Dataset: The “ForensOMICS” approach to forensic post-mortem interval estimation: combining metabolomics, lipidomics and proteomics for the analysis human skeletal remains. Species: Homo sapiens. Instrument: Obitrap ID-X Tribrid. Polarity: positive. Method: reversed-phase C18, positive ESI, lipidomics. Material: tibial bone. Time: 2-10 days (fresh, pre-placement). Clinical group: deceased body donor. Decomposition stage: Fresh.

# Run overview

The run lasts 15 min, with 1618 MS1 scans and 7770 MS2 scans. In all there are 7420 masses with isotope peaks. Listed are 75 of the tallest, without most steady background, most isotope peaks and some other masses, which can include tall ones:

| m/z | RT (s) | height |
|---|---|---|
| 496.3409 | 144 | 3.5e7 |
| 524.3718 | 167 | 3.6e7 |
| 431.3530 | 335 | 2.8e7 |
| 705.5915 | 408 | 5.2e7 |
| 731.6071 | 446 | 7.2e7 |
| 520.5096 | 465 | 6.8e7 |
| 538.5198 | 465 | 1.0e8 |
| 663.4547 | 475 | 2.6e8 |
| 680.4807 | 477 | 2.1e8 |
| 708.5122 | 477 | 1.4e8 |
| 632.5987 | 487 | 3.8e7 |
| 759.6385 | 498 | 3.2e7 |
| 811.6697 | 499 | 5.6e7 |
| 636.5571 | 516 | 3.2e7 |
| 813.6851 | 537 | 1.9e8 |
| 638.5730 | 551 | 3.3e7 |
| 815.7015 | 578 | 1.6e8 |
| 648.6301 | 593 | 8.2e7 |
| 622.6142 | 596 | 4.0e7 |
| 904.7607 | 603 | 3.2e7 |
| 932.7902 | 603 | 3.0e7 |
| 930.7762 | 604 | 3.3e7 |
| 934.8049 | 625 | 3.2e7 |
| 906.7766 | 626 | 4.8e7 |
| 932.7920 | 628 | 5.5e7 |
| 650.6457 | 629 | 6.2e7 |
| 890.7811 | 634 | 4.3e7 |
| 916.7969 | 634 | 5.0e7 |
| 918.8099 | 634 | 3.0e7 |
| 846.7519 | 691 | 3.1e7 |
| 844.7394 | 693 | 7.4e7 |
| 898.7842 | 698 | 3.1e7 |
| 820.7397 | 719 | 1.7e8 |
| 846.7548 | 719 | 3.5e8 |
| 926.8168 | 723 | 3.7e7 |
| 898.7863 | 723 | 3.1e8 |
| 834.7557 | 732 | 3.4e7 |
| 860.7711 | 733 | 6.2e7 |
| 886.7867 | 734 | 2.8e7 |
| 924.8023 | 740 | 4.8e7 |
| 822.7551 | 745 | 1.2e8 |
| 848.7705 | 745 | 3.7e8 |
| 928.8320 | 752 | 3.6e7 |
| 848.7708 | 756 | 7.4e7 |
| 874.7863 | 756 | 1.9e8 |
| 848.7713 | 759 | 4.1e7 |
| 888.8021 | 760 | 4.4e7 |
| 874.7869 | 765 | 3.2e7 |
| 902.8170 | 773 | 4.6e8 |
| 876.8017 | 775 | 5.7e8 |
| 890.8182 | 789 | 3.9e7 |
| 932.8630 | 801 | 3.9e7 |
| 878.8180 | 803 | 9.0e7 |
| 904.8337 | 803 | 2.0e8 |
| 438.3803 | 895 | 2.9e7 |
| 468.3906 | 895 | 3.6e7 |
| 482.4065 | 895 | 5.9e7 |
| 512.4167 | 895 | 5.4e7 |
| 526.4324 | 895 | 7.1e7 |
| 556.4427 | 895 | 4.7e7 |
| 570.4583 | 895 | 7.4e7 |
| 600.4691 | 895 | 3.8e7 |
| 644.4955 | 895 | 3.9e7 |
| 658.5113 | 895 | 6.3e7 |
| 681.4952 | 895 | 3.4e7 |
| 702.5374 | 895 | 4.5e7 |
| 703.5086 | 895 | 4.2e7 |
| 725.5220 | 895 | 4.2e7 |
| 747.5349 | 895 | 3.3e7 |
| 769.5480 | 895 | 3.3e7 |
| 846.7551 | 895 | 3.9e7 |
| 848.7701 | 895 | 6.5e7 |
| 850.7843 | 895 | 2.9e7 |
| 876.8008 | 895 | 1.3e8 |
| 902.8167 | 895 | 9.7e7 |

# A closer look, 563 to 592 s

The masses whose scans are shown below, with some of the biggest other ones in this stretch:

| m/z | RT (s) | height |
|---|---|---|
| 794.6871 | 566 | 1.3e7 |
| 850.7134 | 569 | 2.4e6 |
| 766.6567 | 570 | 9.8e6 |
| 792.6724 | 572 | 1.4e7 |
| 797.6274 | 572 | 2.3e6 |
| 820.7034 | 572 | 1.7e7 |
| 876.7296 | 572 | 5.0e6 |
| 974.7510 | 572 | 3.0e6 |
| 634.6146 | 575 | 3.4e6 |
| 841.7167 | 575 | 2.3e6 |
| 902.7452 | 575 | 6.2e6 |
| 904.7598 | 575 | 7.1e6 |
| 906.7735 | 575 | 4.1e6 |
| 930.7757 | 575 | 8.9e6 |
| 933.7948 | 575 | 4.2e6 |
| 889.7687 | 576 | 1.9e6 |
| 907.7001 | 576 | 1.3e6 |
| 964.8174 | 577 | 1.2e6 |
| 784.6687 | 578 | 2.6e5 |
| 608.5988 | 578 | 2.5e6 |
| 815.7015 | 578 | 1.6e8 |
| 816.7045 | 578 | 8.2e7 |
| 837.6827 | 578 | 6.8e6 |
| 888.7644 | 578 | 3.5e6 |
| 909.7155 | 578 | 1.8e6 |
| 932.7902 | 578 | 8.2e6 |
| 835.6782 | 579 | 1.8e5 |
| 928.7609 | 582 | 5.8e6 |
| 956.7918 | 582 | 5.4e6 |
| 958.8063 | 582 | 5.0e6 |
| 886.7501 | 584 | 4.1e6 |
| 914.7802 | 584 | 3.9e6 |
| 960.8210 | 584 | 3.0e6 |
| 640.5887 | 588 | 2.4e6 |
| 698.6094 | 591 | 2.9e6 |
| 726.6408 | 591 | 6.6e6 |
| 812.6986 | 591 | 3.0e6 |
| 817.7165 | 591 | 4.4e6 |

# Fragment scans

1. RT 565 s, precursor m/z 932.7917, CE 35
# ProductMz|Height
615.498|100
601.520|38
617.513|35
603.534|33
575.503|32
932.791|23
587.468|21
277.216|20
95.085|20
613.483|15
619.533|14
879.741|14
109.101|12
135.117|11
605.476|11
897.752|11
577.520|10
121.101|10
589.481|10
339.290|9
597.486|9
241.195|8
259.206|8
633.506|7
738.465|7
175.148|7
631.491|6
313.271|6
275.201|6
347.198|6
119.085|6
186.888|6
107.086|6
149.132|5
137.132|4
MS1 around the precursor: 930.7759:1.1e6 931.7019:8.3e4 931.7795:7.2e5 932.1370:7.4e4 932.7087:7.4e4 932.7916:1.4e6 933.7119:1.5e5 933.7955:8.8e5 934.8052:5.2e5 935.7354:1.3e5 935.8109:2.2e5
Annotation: Ion formula probably C57H106NO8+.
Peaks:
- m/z 95.085 C7H11+
- m/z 107.086 C8H11+
- m/z 109.101 C8H13+
- m/z 119.085 C9H11+
- m/z 121.101 C9H13+
- m/z 135.117 C10H15+
- m/z 137.132 C10H17+
- m/z 149.132 C11H17+
- m/z 175.148 C13H19+
- m/z 241.195 C18H25+
- m/z 259.206 C18H27O+
- m/z 275.201 C18H27O2+
- m/z 277.216 C18H29O2+
- m/z 339.290 C21H39O3+
- m/z 575.503 C37H67O4+
- m/z 577.520 C37H69O4+
- m/z 587.468 C37H63O5+
- m/z 589.481 C37H65O5+
- m/z 601.520 C39H69O4+
- m/z 603.534 C39H71O4+
- m/z 605.476 C37H65O6+
- m/z 615.498 C39H67O5+
- m/z 617.513 C39H69O5+
- m/z 631.491 C39H67O6+
- m/z 633.506 C39H69O6+
- m/z 879.741 C57H99O6+ loss of 2 H2O + NH3
- m/z 897.752 C57H101O7+ loss of H2O + NH3
- m/z 932.791 C57H106NO8+ precursor

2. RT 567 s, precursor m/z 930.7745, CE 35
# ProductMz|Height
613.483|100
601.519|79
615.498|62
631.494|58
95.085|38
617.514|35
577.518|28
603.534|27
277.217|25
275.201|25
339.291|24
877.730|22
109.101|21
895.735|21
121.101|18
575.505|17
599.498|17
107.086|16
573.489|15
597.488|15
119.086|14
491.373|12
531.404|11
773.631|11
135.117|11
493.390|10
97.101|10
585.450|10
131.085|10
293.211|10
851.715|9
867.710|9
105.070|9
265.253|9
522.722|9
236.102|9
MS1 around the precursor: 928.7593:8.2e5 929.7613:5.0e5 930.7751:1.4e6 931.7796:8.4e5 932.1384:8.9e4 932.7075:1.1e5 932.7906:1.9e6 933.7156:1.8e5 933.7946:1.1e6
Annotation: Ion formula C57H104NO8+; adduct and structure open.
Peaks:
- m/z 95.085 C7H11+
- m/z 97.101 C7H13+
- m/z 105.070 C8H9+
- m/z 107.086 C8H11+
- m/z 109.101 C8H13+
- m/z 119.086 C9H11+
- m/z 121.101 C9H13+
- m/z 131.085 C10H11+
- m/z 135.117 C10H15+
- m/z 265.253 C18H33O+
- m/z 275.201 C18H27O2+
- m/z 277.217 C18H29O2+
- m/z 293.211 C18H29O3+
- m/z 339.291 C24H37N+•
- m/z 491.373 C30H51O5+
- m/z 493.390 C30H53O5+
- m/z 531.404 C33H55O5+
- m/z 573.489 C37H65O4+
- m/z 575.505 C37H67O4+
- m/z 577.518 C37H69O4+
- m/z 585.450 C37H61O5+
- m/z 597.488 C39H65O4+
- m/z 601.519 C39H69O4+
- m/z 603.534 C39H71O4+
- m/z 613.483 C39H65O5+
- m/z 615.498 C39H67O5+
- m/z 617.514 C39H69O5+
- m/z 631.494 C39H67O6+
- m/z 773.631 C48H85O7+ loss of C9H19NO
- m/z 851.715 C55H95O6+
- m/z 867.710 C55H95O7+
- m/z 877.730 C57H97O6+ loss of 2 H2O + NH3

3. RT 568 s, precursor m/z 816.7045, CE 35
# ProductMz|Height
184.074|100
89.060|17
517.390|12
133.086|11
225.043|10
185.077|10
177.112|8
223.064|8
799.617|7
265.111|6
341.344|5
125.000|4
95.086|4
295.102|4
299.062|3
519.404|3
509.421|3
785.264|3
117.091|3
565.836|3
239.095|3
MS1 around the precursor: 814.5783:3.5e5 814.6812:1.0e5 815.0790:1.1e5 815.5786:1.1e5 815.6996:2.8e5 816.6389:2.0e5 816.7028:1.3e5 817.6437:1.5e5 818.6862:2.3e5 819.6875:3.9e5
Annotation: Small ions: 89.060 C4H9O2+. No confident formula. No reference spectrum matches. The spectrum may be mixed.

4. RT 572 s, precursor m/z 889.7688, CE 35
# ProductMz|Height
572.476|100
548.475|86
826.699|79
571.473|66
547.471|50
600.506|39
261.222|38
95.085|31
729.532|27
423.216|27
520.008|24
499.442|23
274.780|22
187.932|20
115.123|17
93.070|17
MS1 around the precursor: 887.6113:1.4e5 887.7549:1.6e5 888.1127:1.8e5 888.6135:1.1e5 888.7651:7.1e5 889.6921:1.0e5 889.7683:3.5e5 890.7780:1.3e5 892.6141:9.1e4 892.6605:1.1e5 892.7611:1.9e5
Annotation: Ion formula probably C55H102NO7+. The selected precursor is its M+1 isotope peak.

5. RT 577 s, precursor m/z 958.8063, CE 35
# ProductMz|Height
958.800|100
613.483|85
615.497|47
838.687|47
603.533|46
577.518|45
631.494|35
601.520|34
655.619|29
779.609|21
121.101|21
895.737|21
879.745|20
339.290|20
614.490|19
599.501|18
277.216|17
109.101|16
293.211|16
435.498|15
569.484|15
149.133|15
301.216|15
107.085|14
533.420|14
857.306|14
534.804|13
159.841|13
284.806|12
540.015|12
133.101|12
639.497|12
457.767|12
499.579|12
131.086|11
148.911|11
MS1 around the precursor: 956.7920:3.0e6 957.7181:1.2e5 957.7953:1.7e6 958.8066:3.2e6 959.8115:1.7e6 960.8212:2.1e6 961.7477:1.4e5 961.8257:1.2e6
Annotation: Small ions: 149.133 C11H17+, 131.086 C10H11+, 121.101 C9H13+, 109.101 C8H13+, 107.085 C8H11+. No confident formula. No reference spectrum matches.

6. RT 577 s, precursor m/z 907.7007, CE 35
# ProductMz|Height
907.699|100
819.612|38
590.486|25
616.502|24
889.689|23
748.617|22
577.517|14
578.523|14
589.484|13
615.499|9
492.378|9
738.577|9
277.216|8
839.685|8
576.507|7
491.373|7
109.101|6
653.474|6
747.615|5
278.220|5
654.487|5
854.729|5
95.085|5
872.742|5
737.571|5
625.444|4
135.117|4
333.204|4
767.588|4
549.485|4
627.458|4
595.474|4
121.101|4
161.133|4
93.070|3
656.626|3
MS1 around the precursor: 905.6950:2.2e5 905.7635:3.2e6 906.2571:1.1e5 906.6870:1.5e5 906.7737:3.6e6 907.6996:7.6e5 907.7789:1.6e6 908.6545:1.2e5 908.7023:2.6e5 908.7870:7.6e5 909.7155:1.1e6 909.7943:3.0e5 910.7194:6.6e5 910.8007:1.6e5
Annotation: Ion formula probably C55H96NaO8+. The spectrum may be mixed.
Peaks:
- m/z 93.070 C7H9+
- m/z 95.085 C7H11+
- m/z 109.101 C8H13+
- m/z 121.101 C9H13+
- m/z 135.117 C10H15+
- m/z 161.133 C12H17+
- m/z 277.216 C18H29O2+
- m/z 333.204 C18H30NaO4+
- m/z 491.373 C30H51O5+
- m/z 549.485 C33H66NaO4+
- m/z 589.484 C37H65O5+
- m/z 615.499 C39H67O5+
- m/z 625.444 C37H62NaO6+
- m/z 627.458 C37H64NaO6+
- m/z 653.474 C39H66NaO6+
- m/z 654.487 C41H66O6+•
- m/z 747.615 C46H83O7+ loss of C9H13NaO
- m/z 819.612 C50H84NaO7+ loss of C5H12O
- m/z 889.689 C55H94NaO7+ loss of H2O
- m/z 907.699 C55H96NaO8+ precursor

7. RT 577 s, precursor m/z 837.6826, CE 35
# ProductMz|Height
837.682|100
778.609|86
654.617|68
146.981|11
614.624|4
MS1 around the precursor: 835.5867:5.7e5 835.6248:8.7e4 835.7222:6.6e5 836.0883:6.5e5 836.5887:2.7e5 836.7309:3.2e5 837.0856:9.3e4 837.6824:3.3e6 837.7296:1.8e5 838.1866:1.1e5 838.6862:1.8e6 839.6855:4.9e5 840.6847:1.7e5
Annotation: Probably SM 42:1;O2, C47H95N2O6P, as [M+Na]+.
Peaks:
- m/z 146.981 C2H5NaO4P+
- m/z 614.624 C42H80NO+
- m/z 778.609 C44H86NNaO6P+ loss of C3H9N
- m/z 837.682 C47H95N2NaO6P+ precursor

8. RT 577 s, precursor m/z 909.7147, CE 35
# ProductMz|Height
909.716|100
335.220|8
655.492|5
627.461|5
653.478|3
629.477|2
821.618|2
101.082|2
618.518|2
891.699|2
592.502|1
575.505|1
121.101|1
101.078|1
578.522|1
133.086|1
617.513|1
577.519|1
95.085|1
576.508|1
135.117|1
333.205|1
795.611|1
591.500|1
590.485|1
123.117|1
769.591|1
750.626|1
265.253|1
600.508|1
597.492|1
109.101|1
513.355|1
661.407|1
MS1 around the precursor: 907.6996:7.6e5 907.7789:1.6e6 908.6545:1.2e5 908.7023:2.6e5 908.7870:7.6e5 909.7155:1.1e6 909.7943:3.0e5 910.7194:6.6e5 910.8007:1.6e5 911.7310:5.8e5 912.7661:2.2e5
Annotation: Ion formula probably C55H98NaO8+.
Peaks:
- m/z 95.085 C7H11+
- m/z 109.101 C8H13+
- m/z 121.101 C9H13+
- m/z 123.117 C9H15+
- m/z 135.117 C10H15+
- m/z 265.253 C18H33O+
- m/z 333.205 C20H29O4+
- m/z 335.220 C18H32NaO4+
- m/z 513.355 C30H50NaO5+
- m/z 575.505 C37H67O4+
- m/z 577.519 C37H69O4+
- m/z 591.500 C37H67O5+
- m/z 653.478 C39H66NaO6+
- m/z 795.611 C48H84NaO7+ loss of C7H14O
- m/z 909.716 C55H98NaO8+ precursor

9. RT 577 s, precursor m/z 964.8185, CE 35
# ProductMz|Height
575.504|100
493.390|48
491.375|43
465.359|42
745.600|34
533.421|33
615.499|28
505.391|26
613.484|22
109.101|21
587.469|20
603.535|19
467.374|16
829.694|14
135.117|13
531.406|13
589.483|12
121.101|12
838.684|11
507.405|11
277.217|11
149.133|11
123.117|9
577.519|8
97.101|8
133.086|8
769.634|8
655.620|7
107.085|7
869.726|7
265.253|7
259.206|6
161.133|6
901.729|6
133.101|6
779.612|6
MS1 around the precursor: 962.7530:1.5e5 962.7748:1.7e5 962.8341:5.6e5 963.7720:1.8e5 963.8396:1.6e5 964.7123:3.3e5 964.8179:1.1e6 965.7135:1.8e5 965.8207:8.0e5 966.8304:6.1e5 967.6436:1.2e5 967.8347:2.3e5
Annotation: Small ions: 161.133 C12H17+, 149.133 C11H17+, 135.117 C10H15+, 123.117 C9H15+, 121.101 C9H13+, 109.101 C8H13+, 107.085 C8H11+, 97.101 C7H13+. No confident formula. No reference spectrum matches.

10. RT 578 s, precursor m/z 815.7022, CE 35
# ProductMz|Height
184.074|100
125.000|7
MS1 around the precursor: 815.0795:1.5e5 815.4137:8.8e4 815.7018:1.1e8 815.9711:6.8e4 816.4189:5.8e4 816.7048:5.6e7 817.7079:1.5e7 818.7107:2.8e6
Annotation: Appears at about the same time as scan 7, and together they fit one molecule, C47H95N2O6P, as [M+Na]+ there and [M+H]+ here. That would make the ion C47H96N2O6P+.
Peaks:
- m/z 125.000 C2H6O4P+
- m/z 184.074 C5H15NO4P+

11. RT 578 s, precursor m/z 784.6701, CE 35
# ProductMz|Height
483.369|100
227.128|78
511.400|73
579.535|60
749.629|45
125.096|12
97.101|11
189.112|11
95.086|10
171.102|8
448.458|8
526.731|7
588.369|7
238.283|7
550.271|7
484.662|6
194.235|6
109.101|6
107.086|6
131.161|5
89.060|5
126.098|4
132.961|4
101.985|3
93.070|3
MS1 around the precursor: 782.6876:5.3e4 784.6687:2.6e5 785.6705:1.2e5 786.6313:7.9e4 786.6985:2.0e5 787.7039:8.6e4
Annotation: Ion formula probably C46H90NO8+.
Peaks:
- m/z 95.086 C7H11+
- m/z 97.101 C7H13+
- m/z 107.086 C8H11+
- m/z 109.101 C8H13+
- m/z 125.096 C8H13O+
- m/z 171.102 C9H15O3+
- m/z 189.112 C9H17O4+
- m/z 227.128 C12H19O4+
- m/z 483.369 C28H51O6+
- m/z 511.400 C30H55O6+
- m/z 579.535 C37H71O4+
- m/z 749.629 C46H85O7+ loss of H2O + NH3

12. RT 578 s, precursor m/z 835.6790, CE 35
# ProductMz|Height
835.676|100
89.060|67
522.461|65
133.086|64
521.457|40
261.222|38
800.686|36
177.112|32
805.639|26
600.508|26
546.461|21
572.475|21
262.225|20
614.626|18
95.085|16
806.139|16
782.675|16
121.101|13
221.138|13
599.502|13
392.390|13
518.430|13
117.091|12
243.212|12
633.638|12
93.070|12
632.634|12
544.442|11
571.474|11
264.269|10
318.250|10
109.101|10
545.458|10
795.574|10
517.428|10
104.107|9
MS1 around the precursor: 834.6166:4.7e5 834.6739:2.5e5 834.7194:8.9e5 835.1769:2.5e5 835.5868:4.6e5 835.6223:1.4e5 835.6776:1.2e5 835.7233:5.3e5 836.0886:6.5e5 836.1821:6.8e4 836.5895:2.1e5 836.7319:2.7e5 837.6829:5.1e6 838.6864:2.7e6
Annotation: Small ions: 121.101 C9H13+, 117.091 C6H13O2+, 109.101 C8H13+, 104.107 C5H14NO+, 95.085 C7H11+, 93.070 C7H9+, 89.060 C4H9O2+. No confident formula. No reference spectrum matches. The spectrum may be mixed.

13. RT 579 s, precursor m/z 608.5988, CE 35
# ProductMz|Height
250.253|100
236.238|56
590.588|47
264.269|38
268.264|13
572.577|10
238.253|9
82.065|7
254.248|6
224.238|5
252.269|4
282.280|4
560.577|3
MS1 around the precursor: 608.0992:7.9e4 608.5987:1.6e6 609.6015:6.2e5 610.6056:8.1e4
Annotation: Fragments are those of a ceramide. Mass fits Cer 39:1;O2, C39H77NO3, as [M+H]+.
Peaks:
- m/z 82.065 C5H8N+
- m/z 224.238 C15H30N+
- m/z 236.238 C16H30N+
- m/z 238.253 C16H32N+
- m/z 250.253 C17H32N+
- m/z 252.269 C17H34N+
- m/z 254.248 C16H32NO+
- m/z 264.269 C18H34N+
- m/z 268.264 C17H34NO+
- m/z 282.280 C18H36NO+
- m/z 572.577 C39H74NO+ loss of 2 H2O
- m/z 590.588 C39H76NO2+ loss of H2O

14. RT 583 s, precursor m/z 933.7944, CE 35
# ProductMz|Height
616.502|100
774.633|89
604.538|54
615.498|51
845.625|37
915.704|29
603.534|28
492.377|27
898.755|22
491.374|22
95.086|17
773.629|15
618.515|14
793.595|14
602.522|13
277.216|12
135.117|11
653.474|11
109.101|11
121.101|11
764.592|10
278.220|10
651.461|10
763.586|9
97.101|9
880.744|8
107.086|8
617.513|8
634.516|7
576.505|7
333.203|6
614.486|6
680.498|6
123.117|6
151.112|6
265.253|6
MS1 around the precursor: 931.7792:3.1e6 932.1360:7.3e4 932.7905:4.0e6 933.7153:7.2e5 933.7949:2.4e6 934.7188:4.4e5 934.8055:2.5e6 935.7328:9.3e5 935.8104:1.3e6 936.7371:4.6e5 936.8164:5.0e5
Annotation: Ion formula C57H106NO8+; adduct and structure open. The selected precursor is its M+1 isotope peak.

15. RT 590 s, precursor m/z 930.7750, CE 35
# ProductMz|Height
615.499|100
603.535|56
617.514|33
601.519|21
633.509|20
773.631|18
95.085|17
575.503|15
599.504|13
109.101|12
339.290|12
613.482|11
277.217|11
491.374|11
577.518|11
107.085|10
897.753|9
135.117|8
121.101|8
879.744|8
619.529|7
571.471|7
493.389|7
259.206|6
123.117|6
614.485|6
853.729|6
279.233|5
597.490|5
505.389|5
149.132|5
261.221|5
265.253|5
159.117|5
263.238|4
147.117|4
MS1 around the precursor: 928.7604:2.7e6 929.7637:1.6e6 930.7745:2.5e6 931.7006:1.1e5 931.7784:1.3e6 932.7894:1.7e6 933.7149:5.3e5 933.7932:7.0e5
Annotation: Ion formula probably C57H104NO8+.
Peaks:
- m/z 95.085 C7H11+
- m/z 107.085 C8H11+
- m/z 109.101 C8H13+
- m/z 121.101 C9H13+
- m/z 123.117 C9H15+
- m/z 135.117 C10H15+
- m/z 147.117 C11H15+
- m/z 149.132 C11H17+
- m/z 159.117 C12H15+
- m/z 259.206 C18H27O+
- m/z 261.221 C18H29O+
- m/z 263.238 C18H31O+
- m/z 265.253 C18H33O+
- m/z 277.217 C18H29O2+
- m/z 279.233 C18H31O2+
- m/z 339.290 C21H39O3+
- m/z 491.374 C30H51O5+
- m/z 493.389 C30H53O5+
- m/z 505.389 C31H53O5+
- m/z 571.471 C37H63O4+
- m/z 575.503 C37H67O4+
- m/z 577.518 C37H69O4+
- m/z 599.504 C39H67O4+
- m/z 601.519 C39H69O4+
- m/z 603.535 C39H71O4+
- m/z 613.482 C39H65O5+
- m/z 615.499 C39H67O5+
- m/z 617.514 C39H69O5+
- m/z 619.529 C39H71O5+
- m/z 633.509 C39H69O6+
- m/z 773.631 C48H85O7+ loss of C9H19NO
- m/z 853.729 C55H97O6+ loss of C2H7NO2

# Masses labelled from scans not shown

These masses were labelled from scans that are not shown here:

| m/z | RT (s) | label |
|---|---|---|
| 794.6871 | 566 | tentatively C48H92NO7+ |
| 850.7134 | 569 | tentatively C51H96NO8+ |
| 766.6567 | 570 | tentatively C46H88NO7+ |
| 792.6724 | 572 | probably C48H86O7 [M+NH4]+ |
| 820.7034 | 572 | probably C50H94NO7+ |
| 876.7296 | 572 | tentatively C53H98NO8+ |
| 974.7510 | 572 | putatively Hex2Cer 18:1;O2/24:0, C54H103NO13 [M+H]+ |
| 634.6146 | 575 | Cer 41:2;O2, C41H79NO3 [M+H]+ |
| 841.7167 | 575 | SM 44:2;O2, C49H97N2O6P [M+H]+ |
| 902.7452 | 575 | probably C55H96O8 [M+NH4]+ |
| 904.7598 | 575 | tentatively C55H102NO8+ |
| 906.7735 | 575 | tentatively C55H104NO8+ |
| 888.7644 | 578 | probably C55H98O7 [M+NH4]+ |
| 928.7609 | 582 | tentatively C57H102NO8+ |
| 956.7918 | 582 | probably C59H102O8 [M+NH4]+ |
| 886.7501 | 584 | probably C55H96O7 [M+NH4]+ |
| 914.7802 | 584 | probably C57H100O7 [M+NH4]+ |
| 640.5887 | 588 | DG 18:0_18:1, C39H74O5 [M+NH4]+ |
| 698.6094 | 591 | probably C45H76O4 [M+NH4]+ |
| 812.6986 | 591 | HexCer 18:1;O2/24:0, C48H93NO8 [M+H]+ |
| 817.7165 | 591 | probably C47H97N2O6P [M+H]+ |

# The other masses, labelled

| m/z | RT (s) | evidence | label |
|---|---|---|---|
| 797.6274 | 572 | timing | probably [M+Na]+ of the molecule that gives 792.6724 (C48H86O7) |
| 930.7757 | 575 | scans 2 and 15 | C57H104NO8+ |
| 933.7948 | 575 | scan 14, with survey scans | probably an isotope peak of 932.7902 |
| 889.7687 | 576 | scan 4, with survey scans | probably an isotope peak of 888.7644 |
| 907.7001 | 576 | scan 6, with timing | probably [M+Na]+ of the molecule that gives 902.7452 (C55H96O8) |
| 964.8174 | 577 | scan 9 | unknown |
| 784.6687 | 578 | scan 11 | tentatively C46H90NO8+ |
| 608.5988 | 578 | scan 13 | Cer 39:1;O2, C39H77NO3 [M+H]+ |
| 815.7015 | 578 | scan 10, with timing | probably [M+H]+ of the molecule that gives 837.6827 (likely SM 42:1;O2) |
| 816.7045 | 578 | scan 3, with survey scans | probably an isotope peak of 815.7015 |
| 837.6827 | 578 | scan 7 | likely SM 42:1;O2, C47H95N2O6P [M+Na]+ |
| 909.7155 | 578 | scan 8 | tentatively C55H98NaO8+ |
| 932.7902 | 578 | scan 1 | tentatively C57H106NO8+ |
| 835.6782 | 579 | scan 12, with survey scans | probably an isotope peak of 834.6747 |
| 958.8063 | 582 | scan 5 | unknown |
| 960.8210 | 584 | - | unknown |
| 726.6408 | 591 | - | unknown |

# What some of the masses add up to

- At 572 s, 2 masses probably come from one molecule, C48H86O7: 792.6724 [M+NH4]+ and 797.6274 [M+Na]+.
- At 575 s, 2 masses probably come from one molecule, C55H96O8: 902.7452 [M+NH4]+ and 907.7001 [M+Na]+.
- At 578 s, 2 masses probably come from one molecule, likely SM 42:1;O2 (C47H95N2O6P): 837.6827 [M+Na]+ and 815.7015 [M+H]+.